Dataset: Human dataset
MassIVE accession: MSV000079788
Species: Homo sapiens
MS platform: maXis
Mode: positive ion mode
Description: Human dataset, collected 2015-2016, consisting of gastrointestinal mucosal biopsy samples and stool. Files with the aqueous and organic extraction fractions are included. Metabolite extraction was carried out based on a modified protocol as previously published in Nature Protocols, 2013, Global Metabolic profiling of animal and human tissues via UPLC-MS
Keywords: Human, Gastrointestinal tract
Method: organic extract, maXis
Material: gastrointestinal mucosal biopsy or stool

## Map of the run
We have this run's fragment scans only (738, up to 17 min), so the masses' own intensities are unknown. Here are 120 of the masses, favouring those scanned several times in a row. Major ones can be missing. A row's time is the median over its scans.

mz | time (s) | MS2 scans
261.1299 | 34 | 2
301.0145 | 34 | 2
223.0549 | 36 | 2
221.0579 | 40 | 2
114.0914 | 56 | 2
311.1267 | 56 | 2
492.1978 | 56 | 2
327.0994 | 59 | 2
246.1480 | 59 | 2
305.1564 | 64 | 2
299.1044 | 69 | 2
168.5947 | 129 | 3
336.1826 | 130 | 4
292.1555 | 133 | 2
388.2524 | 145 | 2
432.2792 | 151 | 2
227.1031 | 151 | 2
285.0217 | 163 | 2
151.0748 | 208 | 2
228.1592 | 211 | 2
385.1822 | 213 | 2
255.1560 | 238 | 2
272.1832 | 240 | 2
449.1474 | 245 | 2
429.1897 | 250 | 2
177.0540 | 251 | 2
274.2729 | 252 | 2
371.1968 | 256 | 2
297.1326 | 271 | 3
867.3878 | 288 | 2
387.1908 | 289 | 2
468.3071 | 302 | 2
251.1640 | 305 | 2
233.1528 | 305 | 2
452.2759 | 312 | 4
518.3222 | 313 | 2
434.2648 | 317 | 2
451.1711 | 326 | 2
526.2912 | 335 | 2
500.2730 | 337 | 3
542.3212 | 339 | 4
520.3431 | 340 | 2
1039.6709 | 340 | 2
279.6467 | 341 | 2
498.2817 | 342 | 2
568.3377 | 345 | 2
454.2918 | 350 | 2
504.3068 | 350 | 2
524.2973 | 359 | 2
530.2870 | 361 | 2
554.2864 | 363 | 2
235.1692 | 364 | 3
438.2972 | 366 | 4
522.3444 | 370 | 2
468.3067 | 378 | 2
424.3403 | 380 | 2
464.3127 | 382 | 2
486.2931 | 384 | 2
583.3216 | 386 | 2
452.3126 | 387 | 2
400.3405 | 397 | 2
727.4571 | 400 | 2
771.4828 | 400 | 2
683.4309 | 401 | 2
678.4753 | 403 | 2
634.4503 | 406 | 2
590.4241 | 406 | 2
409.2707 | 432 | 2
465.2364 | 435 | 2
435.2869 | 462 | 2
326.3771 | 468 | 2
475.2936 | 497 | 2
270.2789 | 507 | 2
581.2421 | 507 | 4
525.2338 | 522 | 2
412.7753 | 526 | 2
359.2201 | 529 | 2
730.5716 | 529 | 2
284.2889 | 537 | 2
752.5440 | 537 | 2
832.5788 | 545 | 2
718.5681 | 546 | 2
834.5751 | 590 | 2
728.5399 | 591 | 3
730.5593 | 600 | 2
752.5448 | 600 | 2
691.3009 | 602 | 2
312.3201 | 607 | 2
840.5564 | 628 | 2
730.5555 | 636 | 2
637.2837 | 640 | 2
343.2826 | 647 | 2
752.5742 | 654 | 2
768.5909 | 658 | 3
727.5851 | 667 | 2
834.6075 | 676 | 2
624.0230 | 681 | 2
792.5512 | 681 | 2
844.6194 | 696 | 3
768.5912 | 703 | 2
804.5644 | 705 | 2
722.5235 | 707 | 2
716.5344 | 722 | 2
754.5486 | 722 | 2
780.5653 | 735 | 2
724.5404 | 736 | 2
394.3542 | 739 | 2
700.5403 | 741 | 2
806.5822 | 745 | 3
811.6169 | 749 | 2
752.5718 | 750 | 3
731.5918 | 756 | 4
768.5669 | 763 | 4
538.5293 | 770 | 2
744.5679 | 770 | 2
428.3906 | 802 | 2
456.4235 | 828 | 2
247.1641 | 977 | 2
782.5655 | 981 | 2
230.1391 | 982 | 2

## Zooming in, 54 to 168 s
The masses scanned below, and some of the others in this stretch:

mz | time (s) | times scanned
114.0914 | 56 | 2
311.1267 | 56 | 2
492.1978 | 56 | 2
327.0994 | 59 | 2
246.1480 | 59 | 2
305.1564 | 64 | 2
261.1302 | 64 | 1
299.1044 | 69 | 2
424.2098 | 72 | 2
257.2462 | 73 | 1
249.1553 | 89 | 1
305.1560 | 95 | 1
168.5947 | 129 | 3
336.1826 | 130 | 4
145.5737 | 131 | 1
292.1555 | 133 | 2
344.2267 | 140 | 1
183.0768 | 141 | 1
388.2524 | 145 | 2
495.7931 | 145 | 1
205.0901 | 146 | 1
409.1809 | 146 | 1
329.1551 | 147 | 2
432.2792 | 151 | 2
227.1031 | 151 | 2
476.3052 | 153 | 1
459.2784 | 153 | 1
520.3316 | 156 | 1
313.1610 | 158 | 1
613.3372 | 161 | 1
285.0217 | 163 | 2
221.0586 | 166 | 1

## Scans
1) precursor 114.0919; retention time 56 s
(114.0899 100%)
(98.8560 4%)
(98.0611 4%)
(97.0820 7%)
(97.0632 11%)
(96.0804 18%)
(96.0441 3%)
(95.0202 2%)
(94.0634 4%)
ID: Ion C6H12NO+, likely [M+H]+ of C6H11NO; structure open. This scan alone may not settle the call. Confidence 0.87.
Candidates for C6H11NO [M+H]+, with the chance of each: Caprolactam, OC1=NCCCCC1 25%; 6-aminocyclohex-3-en-1-ol, NC1CC=CCC1O 4%; not listed 71%
Peaks: m/z 114.0899 C6H12NO+ (precursor); m/z 98.0611 C5H8NO+ loss of CH4; m/z 97.0632 C6H9O+ loss of NH3; m/z 96.0804 C6H10N+ loss of H2O

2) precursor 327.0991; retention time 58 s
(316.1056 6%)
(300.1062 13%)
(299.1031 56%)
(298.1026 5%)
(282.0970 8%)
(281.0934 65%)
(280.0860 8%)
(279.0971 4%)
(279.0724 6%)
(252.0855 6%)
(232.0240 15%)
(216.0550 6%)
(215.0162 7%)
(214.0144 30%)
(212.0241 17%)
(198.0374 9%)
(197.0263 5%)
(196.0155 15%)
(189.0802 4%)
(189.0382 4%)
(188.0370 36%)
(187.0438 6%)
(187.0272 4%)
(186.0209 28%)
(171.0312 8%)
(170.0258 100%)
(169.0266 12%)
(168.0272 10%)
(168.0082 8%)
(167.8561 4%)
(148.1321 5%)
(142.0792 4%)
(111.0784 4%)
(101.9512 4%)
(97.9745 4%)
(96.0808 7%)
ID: Losses from the precursor: CO to 299.1031, CH2O2 to 281.0934. By mass alone: 96.0808 C6H10N+. Ranked ion formulas (unconfirmed): C14H19N2O5S+ 0.43. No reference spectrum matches.

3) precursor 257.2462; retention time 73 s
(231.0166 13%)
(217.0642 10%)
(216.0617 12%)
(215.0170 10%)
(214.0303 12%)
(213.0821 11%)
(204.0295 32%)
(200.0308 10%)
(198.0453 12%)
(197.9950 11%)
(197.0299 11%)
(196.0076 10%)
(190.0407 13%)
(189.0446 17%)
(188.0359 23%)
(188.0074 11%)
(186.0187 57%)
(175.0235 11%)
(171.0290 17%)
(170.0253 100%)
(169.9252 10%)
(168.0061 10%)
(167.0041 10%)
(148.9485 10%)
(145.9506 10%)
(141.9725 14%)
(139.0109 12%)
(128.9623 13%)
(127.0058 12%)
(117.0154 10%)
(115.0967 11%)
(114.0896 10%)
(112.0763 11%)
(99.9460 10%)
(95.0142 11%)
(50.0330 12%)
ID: No formula scored well. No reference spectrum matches.

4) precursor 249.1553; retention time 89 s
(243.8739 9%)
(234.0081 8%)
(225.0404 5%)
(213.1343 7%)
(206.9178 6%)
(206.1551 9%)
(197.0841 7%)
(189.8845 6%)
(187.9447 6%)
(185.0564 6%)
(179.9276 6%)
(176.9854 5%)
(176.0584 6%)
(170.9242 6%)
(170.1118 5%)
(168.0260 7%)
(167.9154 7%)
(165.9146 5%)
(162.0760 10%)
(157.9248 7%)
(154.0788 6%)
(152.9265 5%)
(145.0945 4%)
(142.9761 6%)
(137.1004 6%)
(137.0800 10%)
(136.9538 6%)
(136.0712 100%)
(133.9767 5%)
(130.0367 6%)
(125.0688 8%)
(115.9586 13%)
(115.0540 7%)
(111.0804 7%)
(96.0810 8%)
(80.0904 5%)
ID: No formula scored well. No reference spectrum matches.

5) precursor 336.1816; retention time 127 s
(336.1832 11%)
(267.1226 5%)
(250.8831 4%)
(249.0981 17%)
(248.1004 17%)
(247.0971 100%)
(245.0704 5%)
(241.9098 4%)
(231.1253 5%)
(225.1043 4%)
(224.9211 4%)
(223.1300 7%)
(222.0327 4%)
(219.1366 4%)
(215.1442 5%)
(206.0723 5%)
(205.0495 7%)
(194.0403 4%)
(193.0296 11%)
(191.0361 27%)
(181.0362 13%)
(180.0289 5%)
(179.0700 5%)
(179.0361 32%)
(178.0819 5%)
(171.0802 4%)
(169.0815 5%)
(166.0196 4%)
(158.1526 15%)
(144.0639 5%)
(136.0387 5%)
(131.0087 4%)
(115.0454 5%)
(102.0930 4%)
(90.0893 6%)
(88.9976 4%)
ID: Tentatively Hydroxychloroquine, CCN(CCO)CCCC(C)Nc1ccnc2cc(Cl)ccc12 (C18H26ClN3O, [M+H]+). Confidence 0.58. Likely class: Quinolines and derivatives.
Candidates for C18H26ClN3O [M+H]+, with the chance of each: Hydroxychloroquine, CCN(CCO)CCCC(C)Nc1ccnc2cc(Cl)ccc12 58%; CCN(CCO)CCCC(C)Nc1ccnc2ccc(Cl)cc12 4%; not listed 38%
Peaks: m/z 336.1832 C18H27ClN3O+ (precursor); m/z 247.0971 C14H16ClN2+ loss of C4H11NO; m/z 231.1253 C11H20ClN2O+ loss of C7H7N; m/z 225.1043 C13H18ClO+ loss of C5H9N3; m/z 206.0723 C12H13ClN+ loss of C6H14N2O; m/z 191.0361 C10H8ClN2+ loss of C8H19NO; m/z 179.0361 C9H8ClN2+ loss of C9H19NO; m/z 158.1526 C9H20NO+ loss of C9H7ClN2

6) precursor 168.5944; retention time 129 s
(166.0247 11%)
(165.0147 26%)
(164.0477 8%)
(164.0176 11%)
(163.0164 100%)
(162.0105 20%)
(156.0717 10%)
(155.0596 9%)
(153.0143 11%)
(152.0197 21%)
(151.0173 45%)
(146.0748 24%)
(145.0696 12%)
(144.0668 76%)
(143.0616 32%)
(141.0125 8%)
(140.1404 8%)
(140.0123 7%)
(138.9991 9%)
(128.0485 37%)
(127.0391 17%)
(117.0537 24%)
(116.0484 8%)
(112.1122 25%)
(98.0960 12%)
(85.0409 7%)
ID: No formula scored well. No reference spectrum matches.

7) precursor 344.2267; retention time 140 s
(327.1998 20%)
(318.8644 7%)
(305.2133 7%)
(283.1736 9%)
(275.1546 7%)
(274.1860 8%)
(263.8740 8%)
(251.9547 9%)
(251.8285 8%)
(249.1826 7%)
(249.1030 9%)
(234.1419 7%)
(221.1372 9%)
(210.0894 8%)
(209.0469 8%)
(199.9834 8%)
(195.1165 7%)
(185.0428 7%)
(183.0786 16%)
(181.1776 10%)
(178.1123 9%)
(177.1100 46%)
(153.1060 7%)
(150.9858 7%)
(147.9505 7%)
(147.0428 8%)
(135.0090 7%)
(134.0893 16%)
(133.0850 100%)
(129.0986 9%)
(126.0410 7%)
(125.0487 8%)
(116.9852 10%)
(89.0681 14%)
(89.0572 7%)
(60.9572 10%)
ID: Tentatively heptaethylene glycol, OCCOCCOCCOCCOCCOCCOCCO (C14H30O8, [M+NH4]+). Confidence 0.58.
Candidates for C14H30O8 [M+NH4]+, with the chance of each: heptaethylene glycol, OCCOCCOCCOCCOCCOCCOCCO 58%; not listed 42%
Peaks: m/z 327.1998 C14H31O8+ loss of NH3; m/z 283.1736 C12H27O7+ loss of C2H7NO; m/z 177.1100 C8H17O4+; m/z 147.0428 C9H7O2+; m/z 133.0850 C6H13O3+

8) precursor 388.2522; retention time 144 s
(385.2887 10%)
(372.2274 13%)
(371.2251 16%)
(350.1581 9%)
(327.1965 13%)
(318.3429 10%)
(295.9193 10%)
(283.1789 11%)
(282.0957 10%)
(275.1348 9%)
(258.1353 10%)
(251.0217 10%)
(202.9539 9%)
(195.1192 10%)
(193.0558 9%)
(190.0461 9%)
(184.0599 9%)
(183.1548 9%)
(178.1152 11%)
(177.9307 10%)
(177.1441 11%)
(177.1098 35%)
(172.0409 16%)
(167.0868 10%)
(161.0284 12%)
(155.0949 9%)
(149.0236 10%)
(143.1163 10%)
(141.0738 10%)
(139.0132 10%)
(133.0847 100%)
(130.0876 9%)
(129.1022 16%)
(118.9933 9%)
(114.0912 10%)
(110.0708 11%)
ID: [M+NH4]+ of C16H34O9, probably Octaethylene glycol, OCCOCCOCCOCCOCCOCCOCCOCCO.

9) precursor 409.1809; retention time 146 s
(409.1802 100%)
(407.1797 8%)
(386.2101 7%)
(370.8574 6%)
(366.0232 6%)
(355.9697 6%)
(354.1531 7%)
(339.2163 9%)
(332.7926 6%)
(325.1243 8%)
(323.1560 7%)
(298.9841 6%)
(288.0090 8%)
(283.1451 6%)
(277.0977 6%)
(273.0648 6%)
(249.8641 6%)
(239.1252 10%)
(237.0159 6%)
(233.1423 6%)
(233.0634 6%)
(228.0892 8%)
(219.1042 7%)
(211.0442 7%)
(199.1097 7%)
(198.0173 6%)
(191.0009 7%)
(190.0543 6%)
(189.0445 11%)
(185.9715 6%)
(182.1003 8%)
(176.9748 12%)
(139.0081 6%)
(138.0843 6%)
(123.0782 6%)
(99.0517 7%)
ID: Comes out with scan 8, and together they fit one molecule, C16H34O9, as [M+NH4]+ there and [M+K]+ here. So this ion is probably C16H34KO9+.

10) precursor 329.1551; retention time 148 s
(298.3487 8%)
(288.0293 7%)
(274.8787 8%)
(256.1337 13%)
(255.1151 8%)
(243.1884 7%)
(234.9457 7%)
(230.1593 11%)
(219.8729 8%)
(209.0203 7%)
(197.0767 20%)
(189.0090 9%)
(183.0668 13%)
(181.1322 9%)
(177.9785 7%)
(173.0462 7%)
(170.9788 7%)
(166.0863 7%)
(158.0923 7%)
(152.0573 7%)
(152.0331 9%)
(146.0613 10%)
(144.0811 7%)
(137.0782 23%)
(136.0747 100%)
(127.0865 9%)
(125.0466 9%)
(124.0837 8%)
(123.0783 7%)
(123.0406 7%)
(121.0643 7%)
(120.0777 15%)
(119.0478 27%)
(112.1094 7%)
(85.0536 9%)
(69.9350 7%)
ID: Ion formula probably C15H25N2O4S+. This scan alone may not settle the call. Confidence 0.56.
Peaks: m/z 256.1337 C13H22NO2S+ loss of C2H3NO2; m/z 255.1151 C12H19N2O2S+ loss of C3H6O2; m/z 183.0668 C6H15O4S+ loss of C9H10N2; m/z 181.1322 C10H17N2O+ loss of C5H8O3S; m/z 166.0863 C9H12NO2+ loss of C6H13NO2S; m/z 152.0331 C7H6NO3+ loss of C8H19NOS; m/z 144.0811 C10H10N+; m/z 136.0747 C8H10NO+ loss of C7H15NO3S; m/z 127.0865 C6H11N2O+; m/z 123.0406 C2H7N2O4+; m/z 121.0643 C8H9O+; m/z 119.0478 C8H7O+

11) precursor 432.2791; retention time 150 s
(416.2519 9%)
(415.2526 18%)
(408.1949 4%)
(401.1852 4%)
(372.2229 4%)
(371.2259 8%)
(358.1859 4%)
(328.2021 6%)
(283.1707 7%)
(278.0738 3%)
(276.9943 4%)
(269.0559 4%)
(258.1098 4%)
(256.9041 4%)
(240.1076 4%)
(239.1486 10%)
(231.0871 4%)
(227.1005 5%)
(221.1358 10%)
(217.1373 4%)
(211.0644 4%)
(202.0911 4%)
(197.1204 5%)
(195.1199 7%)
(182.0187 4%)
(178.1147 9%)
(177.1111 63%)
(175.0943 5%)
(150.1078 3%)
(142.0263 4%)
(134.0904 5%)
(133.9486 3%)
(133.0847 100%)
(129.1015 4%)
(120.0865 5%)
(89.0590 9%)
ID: [M+NH4]+ of C18H38O10; probably Nonaethylene glycol, OCCOCCOCCOCCOCCOCCOCCOCCOCCO or a near isomer. Confidence 0.89. Likely class: Organooxygen compounds.
Candidates for C18H38O10 [M+NH4]+, with the chance of each: Nonaethylene glycol, OCCOCCOCCOCCOCCOCCOCCOCCOCCO 42%; not listed 58%
Peaks: m/z 415.2526 C18H39O10+ loss of NH3; m/z 372.2229 C15H34NO9+ loss of C3H8O; m/z 371.2259 C16H35O9+ loss of C2H7NO; m/z 239.1486 C10H23O6+ loss of C8H19NO4; m/z 221.1358 C10H21O5+; m/z 177.1111 C8H17O4+; m/z 133.0847 C6H13O3+; m/z 89.0590 C4H9O2+

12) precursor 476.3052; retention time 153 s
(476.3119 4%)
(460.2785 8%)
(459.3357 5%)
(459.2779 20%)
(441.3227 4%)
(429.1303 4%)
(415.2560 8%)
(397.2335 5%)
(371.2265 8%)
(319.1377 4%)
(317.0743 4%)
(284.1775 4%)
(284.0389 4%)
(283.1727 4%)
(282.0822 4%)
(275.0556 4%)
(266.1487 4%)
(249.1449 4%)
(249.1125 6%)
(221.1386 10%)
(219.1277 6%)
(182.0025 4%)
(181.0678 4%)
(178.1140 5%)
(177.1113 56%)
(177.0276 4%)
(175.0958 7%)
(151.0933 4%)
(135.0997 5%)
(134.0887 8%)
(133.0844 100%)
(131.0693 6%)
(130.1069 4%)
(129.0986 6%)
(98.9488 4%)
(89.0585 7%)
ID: [M+NH4]+ of C20H42O11; probably decaethylene glycol, OCCOCCOCCOCCOCCOCCOCCOCCOCCOCCO or a near isomer. Confidence 0.90. Likely class: Organooxygen compounds.
Candidates for C20H42O11 [M+NH4]+, with the chance of each: decaethylene glycol, OCCOCCOCCOCCOCCOCCOCCOCCOCCOCCO 41%; not listed 59%
Peaks: m/z 459.2779 C20H43O11+ loss of NH3; m/z 371.2265 C16H35O9+ loss of C4H11NO2; m/z 249.1125 C14H17O4+; m/z 221.1386 C10H21O5+; m/z 177.1113 C8H17O4+; m/z 175.0958 C8H15O4+; m/z 133.0844 C6H13O3+; m/z 131.0693 C6H11O3+; m/z 89.0585 C4H9O2+

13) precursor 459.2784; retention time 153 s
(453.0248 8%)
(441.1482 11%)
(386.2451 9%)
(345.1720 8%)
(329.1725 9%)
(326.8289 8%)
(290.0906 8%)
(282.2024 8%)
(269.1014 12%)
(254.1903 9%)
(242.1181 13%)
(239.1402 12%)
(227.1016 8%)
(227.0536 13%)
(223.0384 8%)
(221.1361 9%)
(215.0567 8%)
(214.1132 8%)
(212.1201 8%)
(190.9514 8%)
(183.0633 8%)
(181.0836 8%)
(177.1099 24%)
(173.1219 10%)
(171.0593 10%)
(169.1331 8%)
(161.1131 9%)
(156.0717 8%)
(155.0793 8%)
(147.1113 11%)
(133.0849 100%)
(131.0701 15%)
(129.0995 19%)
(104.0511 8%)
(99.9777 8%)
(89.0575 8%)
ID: Elutes with scan 12, and together they fit one molecule, C20H42O11, as [M+NH4]+ there and [M+H]+ here. [M+H]+ of C20H42O11, probably decaethylene glycol, OCCOCCOCCOCCOCCOCCOCCOCCOCCOCCO. This scan alone may not settle the call. Confidence 0.76.
Candidates for C20H42O11 [M+H]+, with the chance of each: decaethylene glycol, OCCOCCOCCOCCOCCOCCOCCOCCOCCOCCO 76%; CCOC(O)COCCOCCOCCOCCOCCOCCOCCOCCO 3%; not listed 21%
Peaks: m/z 345.1720 C13H29O10+ loss of C7H14O; m/z 239.1402 C17H19O+; m/z 227.0536 C10H11O6+; m/z 221.1361 C10H21O5+; m/z 183.0633 C9H11O4+; m/z 133.0849 C6H13O3+; m/z 131.0701 C6H11O3+

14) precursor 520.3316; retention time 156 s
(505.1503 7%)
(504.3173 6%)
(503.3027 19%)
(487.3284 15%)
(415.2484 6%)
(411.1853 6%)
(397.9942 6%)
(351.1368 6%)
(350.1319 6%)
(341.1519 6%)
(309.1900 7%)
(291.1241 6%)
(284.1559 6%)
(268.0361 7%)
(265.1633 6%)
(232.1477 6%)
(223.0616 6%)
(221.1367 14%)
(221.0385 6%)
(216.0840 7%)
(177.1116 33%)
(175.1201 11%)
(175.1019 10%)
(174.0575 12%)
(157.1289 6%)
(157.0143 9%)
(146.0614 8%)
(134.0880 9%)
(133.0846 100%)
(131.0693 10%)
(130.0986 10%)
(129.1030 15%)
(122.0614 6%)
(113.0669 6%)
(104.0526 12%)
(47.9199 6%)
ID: [M+NH4]+ of C22H46O12; a weak lead is undecaethylene glycol, OCCOCCOCCOCCOCCOCCOCCOCCOCCOCCOCCO or something close to it. Confidence 0.51.
Candidates for C22H46O12 [M+NH4]+, with the chance of each: undecaethylene glycol, OCCOCCOCCOCCOCCOCCOCCOCCOCCOCCOCCO 47%; not listed 53%
Peaks: m/z 503.3027 C22H47O12+ loss of NH3; m/z 265.1633 C12H25O6+; m/z 221.1367 C10H21O5+; m/z 177.1116 C8H17O4+; m/z 133.0846 C6H13O3+; m/z 131.0693 C6H11O3+

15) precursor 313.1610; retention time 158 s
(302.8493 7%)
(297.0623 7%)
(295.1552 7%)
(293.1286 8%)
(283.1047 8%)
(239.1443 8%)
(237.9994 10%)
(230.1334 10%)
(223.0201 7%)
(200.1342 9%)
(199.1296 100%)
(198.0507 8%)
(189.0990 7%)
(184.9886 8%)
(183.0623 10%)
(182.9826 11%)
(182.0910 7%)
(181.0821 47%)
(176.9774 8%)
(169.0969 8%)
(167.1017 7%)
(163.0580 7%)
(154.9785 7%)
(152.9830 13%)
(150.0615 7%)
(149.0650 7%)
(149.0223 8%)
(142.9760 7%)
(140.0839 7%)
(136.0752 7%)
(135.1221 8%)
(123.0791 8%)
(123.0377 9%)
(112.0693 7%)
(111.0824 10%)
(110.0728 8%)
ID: Ion formula probably C14H26NaO6+. The call may need more than this one scan. Confidence 0.62.
Peaks: m/z 199.1296 C9H20NaO3+ loss of C5H6O3; m/z 183.0623 C7H12NaO4+ loss of C7H14O2; m/z 181.0821 C8H14NaO3+ loss of C6H12O3; m/z 123.0791 C8H11O+

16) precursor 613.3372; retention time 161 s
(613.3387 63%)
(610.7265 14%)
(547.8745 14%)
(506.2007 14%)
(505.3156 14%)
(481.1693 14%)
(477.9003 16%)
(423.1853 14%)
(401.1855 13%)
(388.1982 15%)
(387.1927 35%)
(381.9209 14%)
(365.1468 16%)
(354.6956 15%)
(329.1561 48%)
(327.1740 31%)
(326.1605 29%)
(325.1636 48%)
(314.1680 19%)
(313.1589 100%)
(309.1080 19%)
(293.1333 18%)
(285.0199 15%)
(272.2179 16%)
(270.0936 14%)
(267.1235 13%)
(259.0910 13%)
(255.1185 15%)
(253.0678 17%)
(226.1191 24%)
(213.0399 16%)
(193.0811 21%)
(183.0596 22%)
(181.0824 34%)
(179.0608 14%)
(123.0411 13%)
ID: Tentatively HO-PEG13-OH, OCCOCCOCCOCCOCCOCCOCCOCCOCCOCCOCCOCCOCCO (C26H54O14, [M+Na]+). This ion alone may not settle the call. Confidence 0.66.
Peaks: m/z 613.3387 C26H54NaO14+ (precursor); m/z 423.1853 C16H32NaO11+ loss of C10H22O3; m/z 267.1235 C14H19O5+; m/z 213.0399 C9H9O6+

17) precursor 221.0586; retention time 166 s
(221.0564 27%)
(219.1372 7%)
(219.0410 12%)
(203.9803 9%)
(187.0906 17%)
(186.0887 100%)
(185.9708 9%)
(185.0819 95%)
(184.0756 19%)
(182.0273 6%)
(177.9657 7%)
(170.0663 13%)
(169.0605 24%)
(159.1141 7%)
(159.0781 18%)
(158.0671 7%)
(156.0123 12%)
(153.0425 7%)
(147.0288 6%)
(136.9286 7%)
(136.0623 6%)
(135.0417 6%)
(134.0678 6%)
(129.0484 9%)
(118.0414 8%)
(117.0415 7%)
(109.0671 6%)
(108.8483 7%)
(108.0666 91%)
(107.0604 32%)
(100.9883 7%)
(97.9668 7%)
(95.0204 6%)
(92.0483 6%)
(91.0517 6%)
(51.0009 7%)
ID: Ion C10H10ClN4+, likely [M+H]+ of C10H9ClN4; structure open. Confidence 0.76.
Candidates for C10H9ClN4 [M+H]+, with the chance of each: 4-N-(6-chloropyridazin-3-yl)benzene-1,4-diamine, Nc1ccc(Nc2ccc(Cl)nn2)cc1 22%; not listed 78%
Peaks: m/z 221.0564 C10H10ClN4+ (precursor); m/z 185.0819 C10H9N4+ loss of HCl; m/z 107.0604 C6H7N2+ loss of C4H3ClN2; m/z 92.0483 C6H6N+ loss of C4H4ClN3

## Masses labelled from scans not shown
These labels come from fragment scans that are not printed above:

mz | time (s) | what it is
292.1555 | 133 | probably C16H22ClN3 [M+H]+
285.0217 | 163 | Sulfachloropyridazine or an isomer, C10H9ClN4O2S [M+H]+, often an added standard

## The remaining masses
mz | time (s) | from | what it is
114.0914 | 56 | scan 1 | probably C6H11NO [M+H]+
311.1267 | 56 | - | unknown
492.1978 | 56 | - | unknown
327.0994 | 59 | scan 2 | unknown
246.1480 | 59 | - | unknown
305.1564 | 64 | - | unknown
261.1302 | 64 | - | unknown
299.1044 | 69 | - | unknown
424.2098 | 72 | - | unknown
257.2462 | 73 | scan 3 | unknown
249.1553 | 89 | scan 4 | unknown
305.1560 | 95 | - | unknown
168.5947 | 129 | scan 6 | unknown
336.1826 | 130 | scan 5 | tentatively Hydroxychloroquine, C18H26ClN3O [M+H]+
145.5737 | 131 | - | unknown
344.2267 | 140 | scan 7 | tentatively heptaethylene glycol, C14H30O8 [M+NH4]+, usually a lab contaminant
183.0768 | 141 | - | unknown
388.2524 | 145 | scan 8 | likely Octaethylene glycol, C16H34O9 [M+NH4]+, usually a lab contaminant
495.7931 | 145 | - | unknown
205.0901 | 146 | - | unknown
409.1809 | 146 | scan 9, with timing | probably [M+K]+ of the molecule that gives 388.2524 (likely Octaethylene glycol), usually a lab contaminant
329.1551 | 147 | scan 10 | tentatively C15H25N2O4S+
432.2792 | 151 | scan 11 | likely Nonaethylene glycol or an isomer, C18H38O10 [M+NH4]+, usually a lab contaminant
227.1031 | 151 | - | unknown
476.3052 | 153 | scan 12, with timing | probably [M+NH4]+ of the molecule that gives 459.2784 (likely decaethylene glycol), usually a lab contaminant
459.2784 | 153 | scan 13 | likely decaethylene glycol, C20H42O11 [M+H]+, usually a lab contaminant
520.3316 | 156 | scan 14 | tentatively undecaethylene glycol or an isomer, C22H46O12 [M+NH4]+, usually a lab contaminant
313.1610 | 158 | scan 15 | tentatively C14H26NaO6+
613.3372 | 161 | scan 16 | tentatively HO-PEG13-OH, C26H54O14 [M+Na]+, usually a lab contaminant
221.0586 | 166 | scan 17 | probably C10H9ClN4 [M+H]+

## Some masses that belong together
- At 145 s, 2 masses probably come from one molecule, likely Octaethylene glycol (C16H34O9), usually a lab contaminant: 388.2524 [M+NH4]+ and 409.1809 [M+K]+.
- At 153 s, 2 masses probably come from one molecule, likely decaethylene glycol (C20H42O11), usually a lab contaminant: 459.2784 [M+H]+ and 476.3052 [M+NH4]+.